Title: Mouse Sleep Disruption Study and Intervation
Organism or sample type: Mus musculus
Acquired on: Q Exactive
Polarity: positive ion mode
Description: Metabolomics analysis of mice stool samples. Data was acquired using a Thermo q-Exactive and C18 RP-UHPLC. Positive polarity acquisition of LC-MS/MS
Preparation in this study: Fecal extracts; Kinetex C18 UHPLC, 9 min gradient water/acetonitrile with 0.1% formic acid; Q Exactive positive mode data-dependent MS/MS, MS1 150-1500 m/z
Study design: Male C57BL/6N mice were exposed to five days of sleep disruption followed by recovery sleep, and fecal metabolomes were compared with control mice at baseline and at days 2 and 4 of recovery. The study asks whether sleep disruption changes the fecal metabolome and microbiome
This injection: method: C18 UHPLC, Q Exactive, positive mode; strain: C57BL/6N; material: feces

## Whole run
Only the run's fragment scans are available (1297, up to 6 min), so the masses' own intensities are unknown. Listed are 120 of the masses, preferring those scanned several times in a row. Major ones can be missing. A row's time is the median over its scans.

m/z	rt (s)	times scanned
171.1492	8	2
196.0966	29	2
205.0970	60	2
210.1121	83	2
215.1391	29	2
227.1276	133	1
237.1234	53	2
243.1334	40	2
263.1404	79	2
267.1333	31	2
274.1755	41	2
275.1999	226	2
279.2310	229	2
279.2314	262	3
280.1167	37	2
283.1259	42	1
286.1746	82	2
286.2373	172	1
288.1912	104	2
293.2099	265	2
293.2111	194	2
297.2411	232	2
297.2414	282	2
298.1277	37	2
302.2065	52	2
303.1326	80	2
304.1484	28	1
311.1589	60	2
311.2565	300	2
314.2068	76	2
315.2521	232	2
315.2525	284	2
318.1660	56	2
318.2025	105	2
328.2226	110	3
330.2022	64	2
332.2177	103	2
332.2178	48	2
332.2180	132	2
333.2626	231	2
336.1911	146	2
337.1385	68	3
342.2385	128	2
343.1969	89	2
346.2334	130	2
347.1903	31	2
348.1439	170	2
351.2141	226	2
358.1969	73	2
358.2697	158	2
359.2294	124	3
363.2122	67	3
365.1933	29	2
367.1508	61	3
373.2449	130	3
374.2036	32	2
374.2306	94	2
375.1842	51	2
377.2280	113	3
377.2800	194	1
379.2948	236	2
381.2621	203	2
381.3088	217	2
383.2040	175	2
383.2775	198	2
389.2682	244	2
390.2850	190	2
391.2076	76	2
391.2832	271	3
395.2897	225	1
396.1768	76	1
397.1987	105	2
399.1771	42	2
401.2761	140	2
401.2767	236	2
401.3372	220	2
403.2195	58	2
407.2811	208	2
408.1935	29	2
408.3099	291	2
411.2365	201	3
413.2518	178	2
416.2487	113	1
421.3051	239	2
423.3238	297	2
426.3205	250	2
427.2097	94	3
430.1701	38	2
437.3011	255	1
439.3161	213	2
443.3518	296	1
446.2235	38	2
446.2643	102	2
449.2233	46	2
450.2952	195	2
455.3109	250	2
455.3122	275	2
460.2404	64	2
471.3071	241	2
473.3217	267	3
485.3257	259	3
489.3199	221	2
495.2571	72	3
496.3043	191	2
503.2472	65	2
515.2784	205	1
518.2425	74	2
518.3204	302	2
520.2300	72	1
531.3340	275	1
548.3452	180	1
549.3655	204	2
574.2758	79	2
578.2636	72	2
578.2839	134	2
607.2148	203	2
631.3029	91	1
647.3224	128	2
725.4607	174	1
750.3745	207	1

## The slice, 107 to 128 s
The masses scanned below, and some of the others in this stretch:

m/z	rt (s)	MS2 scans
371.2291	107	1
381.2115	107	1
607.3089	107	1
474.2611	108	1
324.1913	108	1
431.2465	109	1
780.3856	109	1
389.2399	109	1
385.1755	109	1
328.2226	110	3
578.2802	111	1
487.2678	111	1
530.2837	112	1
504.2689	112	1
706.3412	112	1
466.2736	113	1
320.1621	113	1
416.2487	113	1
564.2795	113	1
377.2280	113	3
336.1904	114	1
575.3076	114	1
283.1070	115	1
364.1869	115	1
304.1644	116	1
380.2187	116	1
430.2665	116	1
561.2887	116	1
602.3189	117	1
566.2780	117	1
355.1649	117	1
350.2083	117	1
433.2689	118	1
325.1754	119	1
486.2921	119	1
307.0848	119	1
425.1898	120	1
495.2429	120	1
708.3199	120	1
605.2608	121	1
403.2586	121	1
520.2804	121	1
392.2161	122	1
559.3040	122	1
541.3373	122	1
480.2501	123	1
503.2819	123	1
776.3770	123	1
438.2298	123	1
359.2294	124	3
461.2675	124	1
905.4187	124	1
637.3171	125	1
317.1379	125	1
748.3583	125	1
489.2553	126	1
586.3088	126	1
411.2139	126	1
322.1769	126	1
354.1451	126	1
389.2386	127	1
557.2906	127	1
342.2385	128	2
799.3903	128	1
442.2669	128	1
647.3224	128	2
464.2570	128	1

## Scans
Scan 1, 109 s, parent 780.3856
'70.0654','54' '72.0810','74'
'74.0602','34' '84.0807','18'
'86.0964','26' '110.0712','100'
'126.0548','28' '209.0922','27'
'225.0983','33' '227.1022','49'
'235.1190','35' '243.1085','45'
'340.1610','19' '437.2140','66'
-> Fragments: 227.1022 C10H15N2O4+, 110.0712 C5H8N3+, 72.0810 C4H10N+, 70.0654 C4H8N+. Best ion formula, uncertain: C34H54N9O12+.
Candidates for C34H53N9O12 [M+H]+, with the chance of each:
- CC(=O)NC(C(=O)NC(C(=O)NC(C(=O)N1CCCC1C(=O)N1CCCC1C(=O)NC(Cc1cnc[nH]1)C(=O)NC(CO)C(=O)O)C(C)C)C(C)O)C(C)O (in silico) (16%)
- not listed (84%)

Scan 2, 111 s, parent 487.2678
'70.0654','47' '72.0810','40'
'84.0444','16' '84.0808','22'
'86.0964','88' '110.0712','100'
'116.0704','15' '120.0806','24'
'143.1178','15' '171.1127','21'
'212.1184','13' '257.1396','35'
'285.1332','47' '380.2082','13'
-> By mass alone: 86.0964 C5H12N+, 84.0808 C5H10N+, 84.0444 C4H6NO+, 72.0810 C4H10N+, 70.0654 C4H8N+. Commonly read as 86.0964 (leucine or isoleucine immonium), 84.0808 (lysine or pipecolate immonium), 84.0444 (glutamate or glutamine fragment), though other structures fit. No formula scored well. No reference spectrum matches.

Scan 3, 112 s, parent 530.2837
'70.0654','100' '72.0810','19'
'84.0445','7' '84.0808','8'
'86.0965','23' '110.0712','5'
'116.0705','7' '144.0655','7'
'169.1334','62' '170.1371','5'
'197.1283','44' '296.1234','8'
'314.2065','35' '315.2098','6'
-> Fragments: 197.1283 C10H17N2O2+, 169.1334 C9H17N2O+, 70.0654 C4H8N+. C23H40N5O9+; most likely C23H39N5O9 as [M+H]+. No structure assigned. Likely class: Polypeptides.

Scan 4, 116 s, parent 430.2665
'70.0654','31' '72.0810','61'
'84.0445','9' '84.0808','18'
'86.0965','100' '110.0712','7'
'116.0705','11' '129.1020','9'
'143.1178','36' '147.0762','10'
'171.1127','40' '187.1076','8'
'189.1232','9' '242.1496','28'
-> Fragment formulas: 242.1496 C11H20N3O3+, 171.1127 C8H15N2O2+, 143.1178 C7H15N2O+, 86.0965 C5H12N+, 72.0810 C4H10N+, 70.0654 C4H8N+. C19H36N5O6+; most likely C19H35N5O6 as [M+H]+. No structure assigned. Likely class: Carboxylic acids and derivatives.

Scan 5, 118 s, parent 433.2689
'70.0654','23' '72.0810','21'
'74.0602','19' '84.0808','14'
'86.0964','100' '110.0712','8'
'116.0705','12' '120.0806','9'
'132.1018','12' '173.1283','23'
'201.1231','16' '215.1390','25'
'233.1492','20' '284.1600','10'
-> By mass alone: 86.0964 C5H12N+, 84.0808 C5H10N+, 74.0602 C3H8NO+, 72.0810 C4H10N+, 70.0654 C4H8N+. Commonly read as 86.0964 (leucine or isoleucine immonium), 70.0654 (proline immonium), though other structures fit. Candidate ion formulas, none certain: C24H37N2O5+ 0.34. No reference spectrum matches.

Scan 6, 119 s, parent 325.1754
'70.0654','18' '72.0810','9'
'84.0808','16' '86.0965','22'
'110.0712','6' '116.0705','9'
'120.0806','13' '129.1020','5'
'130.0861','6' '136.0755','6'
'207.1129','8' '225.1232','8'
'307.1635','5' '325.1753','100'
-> Assigned product ions: 116.0705 C5H10NO2+, 86.0965 C5H12N+, 84.0808 C5H10N+, 70.0654 C4H8N+. Ion formula C16H25N2O5+; adduct and structure open.

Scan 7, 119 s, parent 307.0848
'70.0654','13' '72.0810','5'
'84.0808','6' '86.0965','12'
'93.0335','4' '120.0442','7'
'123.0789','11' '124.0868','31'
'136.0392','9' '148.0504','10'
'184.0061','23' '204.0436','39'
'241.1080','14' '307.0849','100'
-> Assigned product ions: 241.1080 C13H13N4O+, 204.0436 C6H10N3O3S+, 184.0061 C7H6NO3S+, 148.0504 C7H6N3O+, 124.0868 C6H10N3+, 70.0654 C4H8N+. [M+H]+ of C13H14N4O3S, probably Cc1cc(C)nc(NS(=O)(=O)c2ccc(NC=O)cc2)n1. Likely class: Benzene and substituted derivatives.
Candidates for C13H14N4O3S [M+H]+, with the chance of each:
- Cc1cc(C)nc(NS(=O)(=O)c2ccc(NC=O)cc2)n1 (71%)
- not listed (29%)

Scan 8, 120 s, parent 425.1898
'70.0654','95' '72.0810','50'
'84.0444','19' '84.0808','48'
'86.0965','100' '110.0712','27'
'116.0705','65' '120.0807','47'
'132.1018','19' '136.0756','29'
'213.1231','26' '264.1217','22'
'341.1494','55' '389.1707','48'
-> Losses from the precursor: 2 H2O to 389.1707. Fragments: 86.0965 C5H12N+, 70.0654 C4H8N+. C20H29N2O8+; most likely C20H28N2O8 as [M+H]+. No structure assigned. Likely class: Carboxylic acids and derivatives.
Candidates for C20H28N2O8 [M+H]+, with the chance of each:
- O=C(CNC(Cc1ccccc1)C(=O)N1CCCC1C(=O)O)C(O)C(O)C(O)CO (in silico) (12%)
- O=C(O)C1CCCN1C(=O)C(Cc1ccccc1)NCC1(O)OC(CO)C(O)C1O (in silico) (4%)
- not listed (84%)

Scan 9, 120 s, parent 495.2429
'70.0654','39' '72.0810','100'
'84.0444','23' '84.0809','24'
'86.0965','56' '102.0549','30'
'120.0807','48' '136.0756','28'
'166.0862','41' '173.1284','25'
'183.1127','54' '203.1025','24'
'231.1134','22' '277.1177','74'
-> C23H35N4O8+; most likely C23H34N4O8 as [M+H]+. No structure assigned. This scan alone may not settle the call.

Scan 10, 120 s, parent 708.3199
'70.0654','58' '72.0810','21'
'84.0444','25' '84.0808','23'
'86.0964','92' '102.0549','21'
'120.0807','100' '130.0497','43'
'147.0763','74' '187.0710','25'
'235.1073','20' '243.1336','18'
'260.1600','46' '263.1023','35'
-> Assigned product ions: 147.0763 C5H11N2O3+, 86.0964 C5H12N+, 70.0654 C4H8N+. C31H46N7O12+; most likely C31H45N7O12 as [M+H]+. No structure assigned.

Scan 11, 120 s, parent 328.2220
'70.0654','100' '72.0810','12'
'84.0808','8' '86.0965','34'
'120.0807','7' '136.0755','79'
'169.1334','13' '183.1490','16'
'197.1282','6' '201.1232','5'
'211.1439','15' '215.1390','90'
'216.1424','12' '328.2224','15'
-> Assigned ions: 215.1390 C10H19N2O3+, 136.0755 C8H10NO+, 86.0965 C5H12N+, 70.0654 C4H8N+. Ion formula C16H30N3O4+; adduct and structure open.

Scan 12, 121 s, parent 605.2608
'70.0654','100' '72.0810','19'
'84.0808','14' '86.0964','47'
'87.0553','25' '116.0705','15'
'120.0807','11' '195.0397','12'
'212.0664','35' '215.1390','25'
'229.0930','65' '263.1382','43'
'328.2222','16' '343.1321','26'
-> By mass alone: 116.0705 C5H10NO2+, 87.0553 C3H7N2O+, 86.0964 C5H12N+, 72.0810 C4H10N+, 70.0654 C4H8N+. Commonly read as 70.0654 (proline immonium), though other structures fit. No formula scored well. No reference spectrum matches.

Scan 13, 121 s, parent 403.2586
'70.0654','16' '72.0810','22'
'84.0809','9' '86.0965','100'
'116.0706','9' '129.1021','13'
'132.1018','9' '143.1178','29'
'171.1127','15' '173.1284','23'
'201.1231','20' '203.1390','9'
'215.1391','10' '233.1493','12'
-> By mass alone: 116.0706 C5H10NO2+, 86.0965 C5H12N+, 84.0809 C5H10N+, 72.0810 C4H10N+, 70.0654 C4H8N+. Commonly read as 86.0965 (leucine or isoleucine immonium), 70.0654 (proline immonium), though other structures fit. Candidate ion formulas, none certain: C23H35N2O4+ 0.76. If right, neutral C23H34N2O4, [M+H]+. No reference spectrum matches.

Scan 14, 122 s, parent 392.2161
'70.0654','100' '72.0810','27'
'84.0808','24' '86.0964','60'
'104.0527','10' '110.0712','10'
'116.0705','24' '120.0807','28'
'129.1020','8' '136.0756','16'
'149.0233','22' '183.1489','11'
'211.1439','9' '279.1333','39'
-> Assigned ions: 279.1333 C14H19N2O4+, 86.0964 C5H12N+, 72.0810 C4H10N+, 70.0654 C4H8N+. C20H30N3O5+; most likely C20H29N3O5 as [M+H]+. No structure assigned.

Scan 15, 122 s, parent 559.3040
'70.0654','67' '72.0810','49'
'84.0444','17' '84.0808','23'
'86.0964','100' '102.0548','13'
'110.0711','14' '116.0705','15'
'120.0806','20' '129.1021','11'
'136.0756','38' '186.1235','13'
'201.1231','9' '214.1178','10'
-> C24H43N6O9+; most likely C24H42N6O9 as [M+H]+. No structure assigned. This scan alone may not settle the call.

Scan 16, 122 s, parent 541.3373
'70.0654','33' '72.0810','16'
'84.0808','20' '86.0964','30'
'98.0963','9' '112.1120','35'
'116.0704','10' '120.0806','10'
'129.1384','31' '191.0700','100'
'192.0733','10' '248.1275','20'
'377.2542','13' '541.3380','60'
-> Fragment formulas: 191.0700 C11H11O3+, 112.1120 C7H14N+. C30H45N4O5+; most likely C30H44N4O5 as [M+H]+. No structure assigned.
Candidates for C30H44N4O5 [M+H]+, with the chance of each:
- COc1ccc(C=CC(=O)NCCCNCCCCNCCCNC(=O)CCc2ccc(O)cc2)cc1OC (in silico) (6%)
- COc1ccc(C=CC(=O)NCCCNCCCCN(CCCN)C(=O)CCc2ccc(O)cc2)cc1OC (in silico) (4%)
- not listed (90%)

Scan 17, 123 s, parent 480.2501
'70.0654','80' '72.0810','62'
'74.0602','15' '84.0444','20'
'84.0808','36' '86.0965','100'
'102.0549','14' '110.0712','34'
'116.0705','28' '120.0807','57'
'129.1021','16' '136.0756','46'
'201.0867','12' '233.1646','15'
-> By mass alone: 116.0705 C5H10NO2+, 86.0965 C5H12N+, 84.0808 C5H10N+, 72.0810 C4H10N+, 70.0654 C4H8N+. Commonly read as 86.0965 (leucine or isoleucine immonium), 84.0808 (lysine or pipecolate immonium), 70.0654 (proline immonium), though other structures fit. No formula scored well. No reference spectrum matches.

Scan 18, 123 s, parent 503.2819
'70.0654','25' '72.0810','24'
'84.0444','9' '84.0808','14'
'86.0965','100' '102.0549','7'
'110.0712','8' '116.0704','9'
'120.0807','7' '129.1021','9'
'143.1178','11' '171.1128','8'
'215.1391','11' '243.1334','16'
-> By mass alone: 116.0704 C5H10NO2+, 86.0965 C5H12N+, 84.0808 C5H10N+, 72.0810 C4H10N+, 70.0654 C4H8N+. Commonly read as 86.0965 (leucine or isoleucine immonium), 70.0654 (proline immonium), though other structures fit. No formula scored well. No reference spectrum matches.

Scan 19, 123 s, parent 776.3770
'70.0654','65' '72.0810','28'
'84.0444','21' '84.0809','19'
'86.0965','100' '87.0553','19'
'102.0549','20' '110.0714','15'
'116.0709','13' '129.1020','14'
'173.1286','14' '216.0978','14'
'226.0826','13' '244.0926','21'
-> Best ion formula, uncertain: C36H54N7O12+. This ion alone may not settle the call.

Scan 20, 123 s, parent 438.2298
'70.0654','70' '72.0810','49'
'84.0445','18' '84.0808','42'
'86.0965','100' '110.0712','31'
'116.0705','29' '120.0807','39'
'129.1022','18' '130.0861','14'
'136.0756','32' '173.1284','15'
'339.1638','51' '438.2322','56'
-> Assigned product ions: 339.1638 C13H24N4NaO5+, 86.0965 C5H12N+, 72.0810 C4H10N+, 70.0654 C4H8N+. C18H33N5NaO6+; most likely C18H33N5O6 as [M+Na]+. No structure assigned.

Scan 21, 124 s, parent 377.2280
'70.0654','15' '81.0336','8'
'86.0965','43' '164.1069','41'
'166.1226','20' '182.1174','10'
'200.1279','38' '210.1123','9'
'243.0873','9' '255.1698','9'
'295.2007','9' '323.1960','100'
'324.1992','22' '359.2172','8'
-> Losses from the precursor: 3 H2O to 323.1960. Fragments: 323.1960 C17H27N2O4+, 86.0965 C5H12N+. C17H33N2O7+; most likely C17H32N2O7 as [M+H]+. No structure assigned.

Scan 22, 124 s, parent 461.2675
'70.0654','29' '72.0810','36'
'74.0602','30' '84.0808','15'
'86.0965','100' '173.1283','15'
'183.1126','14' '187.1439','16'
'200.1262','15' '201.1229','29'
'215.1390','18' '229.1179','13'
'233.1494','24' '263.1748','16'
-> By mass alone: 86.0965 C5H12N+, 84.0808 C5H10N+, 74.0602 C3H8NO+, 72.0810 C4H10N+, 70.0654 C4H8N+. Commonly read as 86.0965 (leucine or isoleucine immonium), 84.0808 (lysine or pipecolate immonium), 70.0654 (proline immonium), though other structures fit. Candidate ion formulas, none certain: C22H41N2O6S+ 0.13. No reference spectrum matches.

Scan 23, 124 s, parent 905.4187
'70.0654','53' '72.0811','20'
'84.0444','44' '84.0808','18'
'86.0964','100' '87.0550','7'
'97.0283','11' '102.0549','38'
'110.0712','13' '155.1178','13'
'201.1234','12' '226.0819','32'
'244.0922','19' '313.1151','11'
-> By mass alone: 102.0549 C4H8NO2+, 86.0964 C5H12N+, 84.0444 C4H6NO+, 72.0811 C4H10N+, 70.0654 C4H8N+. Commonly read as 84.0444 (glutamate or glutamine fragment), 70.0654 (proline immonium), though other structures fit. No formula scored well. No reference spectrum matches.

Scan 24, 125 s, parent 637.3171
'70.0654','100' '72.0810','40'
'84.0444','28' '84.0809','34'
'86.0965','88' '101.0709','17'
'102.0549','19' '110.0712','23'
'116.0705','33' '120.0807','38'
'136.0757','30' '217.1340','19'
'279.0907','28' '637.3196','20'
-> C27H46N6NaO10+; most likely C27H46N6O10 as [M+Na]+. No structure assigned. This ion alone may not settle the call.

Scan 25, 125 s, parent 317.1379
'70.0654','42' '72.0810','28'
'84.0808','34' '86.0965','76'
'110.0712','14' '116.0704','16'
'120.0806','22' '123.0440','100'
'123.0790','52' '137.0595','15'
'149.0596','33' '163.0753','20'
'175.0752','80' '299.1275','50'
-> Losses from the precursor: H2O to 299.1275. By mass alone: 116.0704 C5H10NO2+, 86.0965 C5H12N+, 84.0808 C5H10N+, 72.0810 C4H10N+, 70.0654 C4H8N+. Commonly read as 86.0965 (leucine or isoleucine immonium), 84.0808 (lysine or pipecolate immonium), 70.0654 (proline immonium), though other structures fit. Candidate ion formulas, none certain: C12H22N4O4P+ 0.16. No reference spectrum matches.

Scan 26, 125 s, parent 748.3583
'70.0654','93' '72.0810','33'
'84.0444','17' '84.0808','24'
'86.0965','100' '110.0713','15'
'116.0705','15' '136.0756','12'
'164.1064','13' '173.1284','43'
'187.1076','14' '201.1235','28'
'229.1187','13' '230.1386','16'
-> By mass alone: 86.0965 C5H12N+, 84.0808 C5H10N+, 84.0444 C4H6NO+, 72.0810 C4H10N+, 70.0654 C4H8N+. Commonly read as 86.0965 (leucine or isoleucine immonium), 84.0808 (lysine or pipecolate immonium), 84.0444 (glutamate or glutamine fragment), though other structures fit. No formula scored well. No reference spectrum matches.

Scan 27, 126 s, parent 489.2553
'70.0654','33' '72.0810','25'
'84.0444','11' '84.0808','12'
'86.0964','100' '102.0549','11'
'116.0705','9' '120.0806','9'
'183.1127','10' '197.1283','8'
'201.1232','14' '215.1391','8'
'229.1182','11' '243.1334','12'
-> Best ion formula, uncertain: C21H37N4O9+. This scan alone may not settle the call.

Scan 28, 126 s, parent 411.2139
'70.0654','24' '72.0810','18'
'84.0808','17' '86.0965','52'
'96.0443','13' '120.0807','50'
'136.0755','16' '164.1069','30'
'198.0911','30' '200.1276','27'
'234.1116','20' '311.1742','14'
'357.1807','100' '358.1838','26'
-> Assigned product ions: 357.1807 C20H25N2O4+, 200.1276 C10H18NO3+, 198.0911 C13H12NO+, 164.1069 C10H14NO+, 86.0965 C5H12N+, 70.0654 C4H8N+. C20H31N2O7+; most likely C20H30N2O7 as [M+H]+. No structure assigned. Likely class: Carboxylic acids and derivatives.

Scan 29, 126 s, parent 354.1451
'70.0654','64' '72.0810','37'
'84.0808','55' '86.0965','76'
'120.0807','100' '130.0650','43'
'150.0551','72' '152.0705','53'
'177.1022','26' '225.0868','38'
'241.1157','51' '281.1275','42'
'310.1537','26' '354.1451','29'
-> C19H20N3O4+; most likely C19H19N3O4 as [M+H]+. No structure assigned. This scan alone may not settle the call.
Candidates for C19H19N3O4 [M+H]+, with the chance of each:
- Cc1ncc(CO)c(C2NC(C(=O)O)Cc3c2[nH]c2ccccc32)c1O (33%)
- Cc1ncc(CO)c(C=NC(Cc2c[nH]c3ccccc23)C(=O)O)c1O (7%)
- not listed (60%)

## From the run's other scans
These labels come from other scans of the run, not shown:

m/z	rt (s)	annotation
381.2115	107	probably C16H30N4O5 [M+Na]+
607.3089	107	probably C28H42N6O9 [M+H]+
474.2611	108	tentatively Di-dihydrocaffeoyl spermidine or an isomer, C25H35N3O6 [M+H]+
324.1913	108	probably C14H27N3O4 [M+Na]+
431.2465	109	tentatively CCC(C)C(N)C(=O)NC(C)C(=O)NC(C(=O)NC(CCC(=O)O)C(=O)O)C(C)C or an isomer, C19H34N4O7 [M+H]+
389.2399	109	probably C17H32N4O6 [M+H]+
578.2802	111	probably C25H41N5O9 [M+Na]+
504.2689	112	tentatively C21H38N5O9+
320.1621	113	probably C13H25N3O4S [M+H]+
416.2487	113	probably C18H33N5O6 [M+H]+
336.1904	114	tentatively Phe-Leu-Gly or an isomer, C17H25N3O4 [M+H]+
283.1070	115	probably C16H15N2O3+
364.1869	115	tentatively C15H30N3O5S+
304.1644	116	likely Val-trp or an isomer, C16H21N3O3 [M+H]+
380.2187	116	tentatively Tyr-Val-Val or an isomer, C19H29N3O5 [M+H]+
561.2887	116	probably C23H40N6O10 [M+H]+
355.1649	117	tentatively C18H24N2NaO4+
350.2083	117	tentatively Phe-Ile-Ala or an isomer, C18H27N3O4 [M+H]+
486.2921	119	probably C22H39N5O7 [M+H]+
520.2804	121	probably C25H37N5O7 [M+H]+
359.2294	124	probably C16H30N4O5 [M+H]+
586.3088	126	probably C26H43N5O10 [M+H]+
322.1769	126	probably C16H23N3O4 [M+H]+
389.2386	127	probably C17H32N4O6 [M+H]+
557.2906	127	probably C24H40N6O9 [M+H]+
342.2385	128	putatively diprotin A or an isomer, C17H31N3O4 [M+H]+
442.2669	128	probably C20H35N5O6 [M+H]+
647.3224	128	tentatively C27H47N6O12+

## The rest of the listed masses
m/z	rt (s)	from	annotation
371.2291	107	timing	probably [M+H-H2O]+ of the molecule that gives 389.2399 (C17H32N4O6)
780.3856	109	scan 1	tentatively C34H54N9O12+
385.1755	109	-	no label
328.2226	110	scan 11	C16H30N3O4+
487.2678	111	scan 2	no label
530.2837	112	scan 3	probably C23H39N5O9 [M+H]+
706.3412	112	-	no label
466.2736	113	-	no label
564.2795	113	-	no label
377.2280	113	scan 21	probably C17H32N2O7 [M+H]+
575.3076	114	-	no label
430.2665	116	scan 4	probably C19H35N5O6 [M+H]+
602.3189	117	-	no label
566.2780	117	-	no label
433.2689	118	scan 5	no label
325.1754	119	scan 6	C16H25N2O5+
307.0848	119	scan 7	likely Cc1cc(C)nc(NS(=O)(=O)c2ccc(NC=O)cc2)n1, C13H14N4O3S [M+H]+
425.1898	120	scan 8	probably C20H28N2O8 [M+H]+
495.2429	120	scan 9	probably C23H34N4O8 [M+H]+
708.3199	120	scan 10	probably C31H45N7O12 [M+H]+
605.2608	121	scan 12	no label
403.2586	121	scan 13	no label
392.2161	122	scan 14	probably C20H29N3O5 [M+H]+
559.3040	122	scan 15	probably C24H42N6O9 [M+H]+
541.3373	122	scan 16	probably C30H44N4O5 [M+H]+
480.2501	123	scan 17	no label
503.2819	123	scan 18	no label
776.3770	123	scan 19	tentatively C36H54N7O12+
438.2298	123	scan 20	probably C18H33N5O6 [M+Na]+
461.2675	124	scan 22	no label
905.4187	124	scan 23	no label
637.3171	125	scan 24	probably C27H46N6O10 [M+Na]+
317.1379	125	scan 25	no label
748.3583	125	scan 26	no label
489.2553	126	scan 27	tentatively C21H37N4O9+
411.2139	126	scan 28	probably C20H30N2O7 [M+H]+
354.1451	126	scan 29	probably C19H19N3O4 [M+H]+
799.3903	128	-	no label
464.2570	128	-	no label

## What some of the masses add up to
- At 109 s, 2 masses probably come from one molecule, C17H32N4O6: 389.2399 [M+H]+ and 371.2291 [M+H-H2O]+.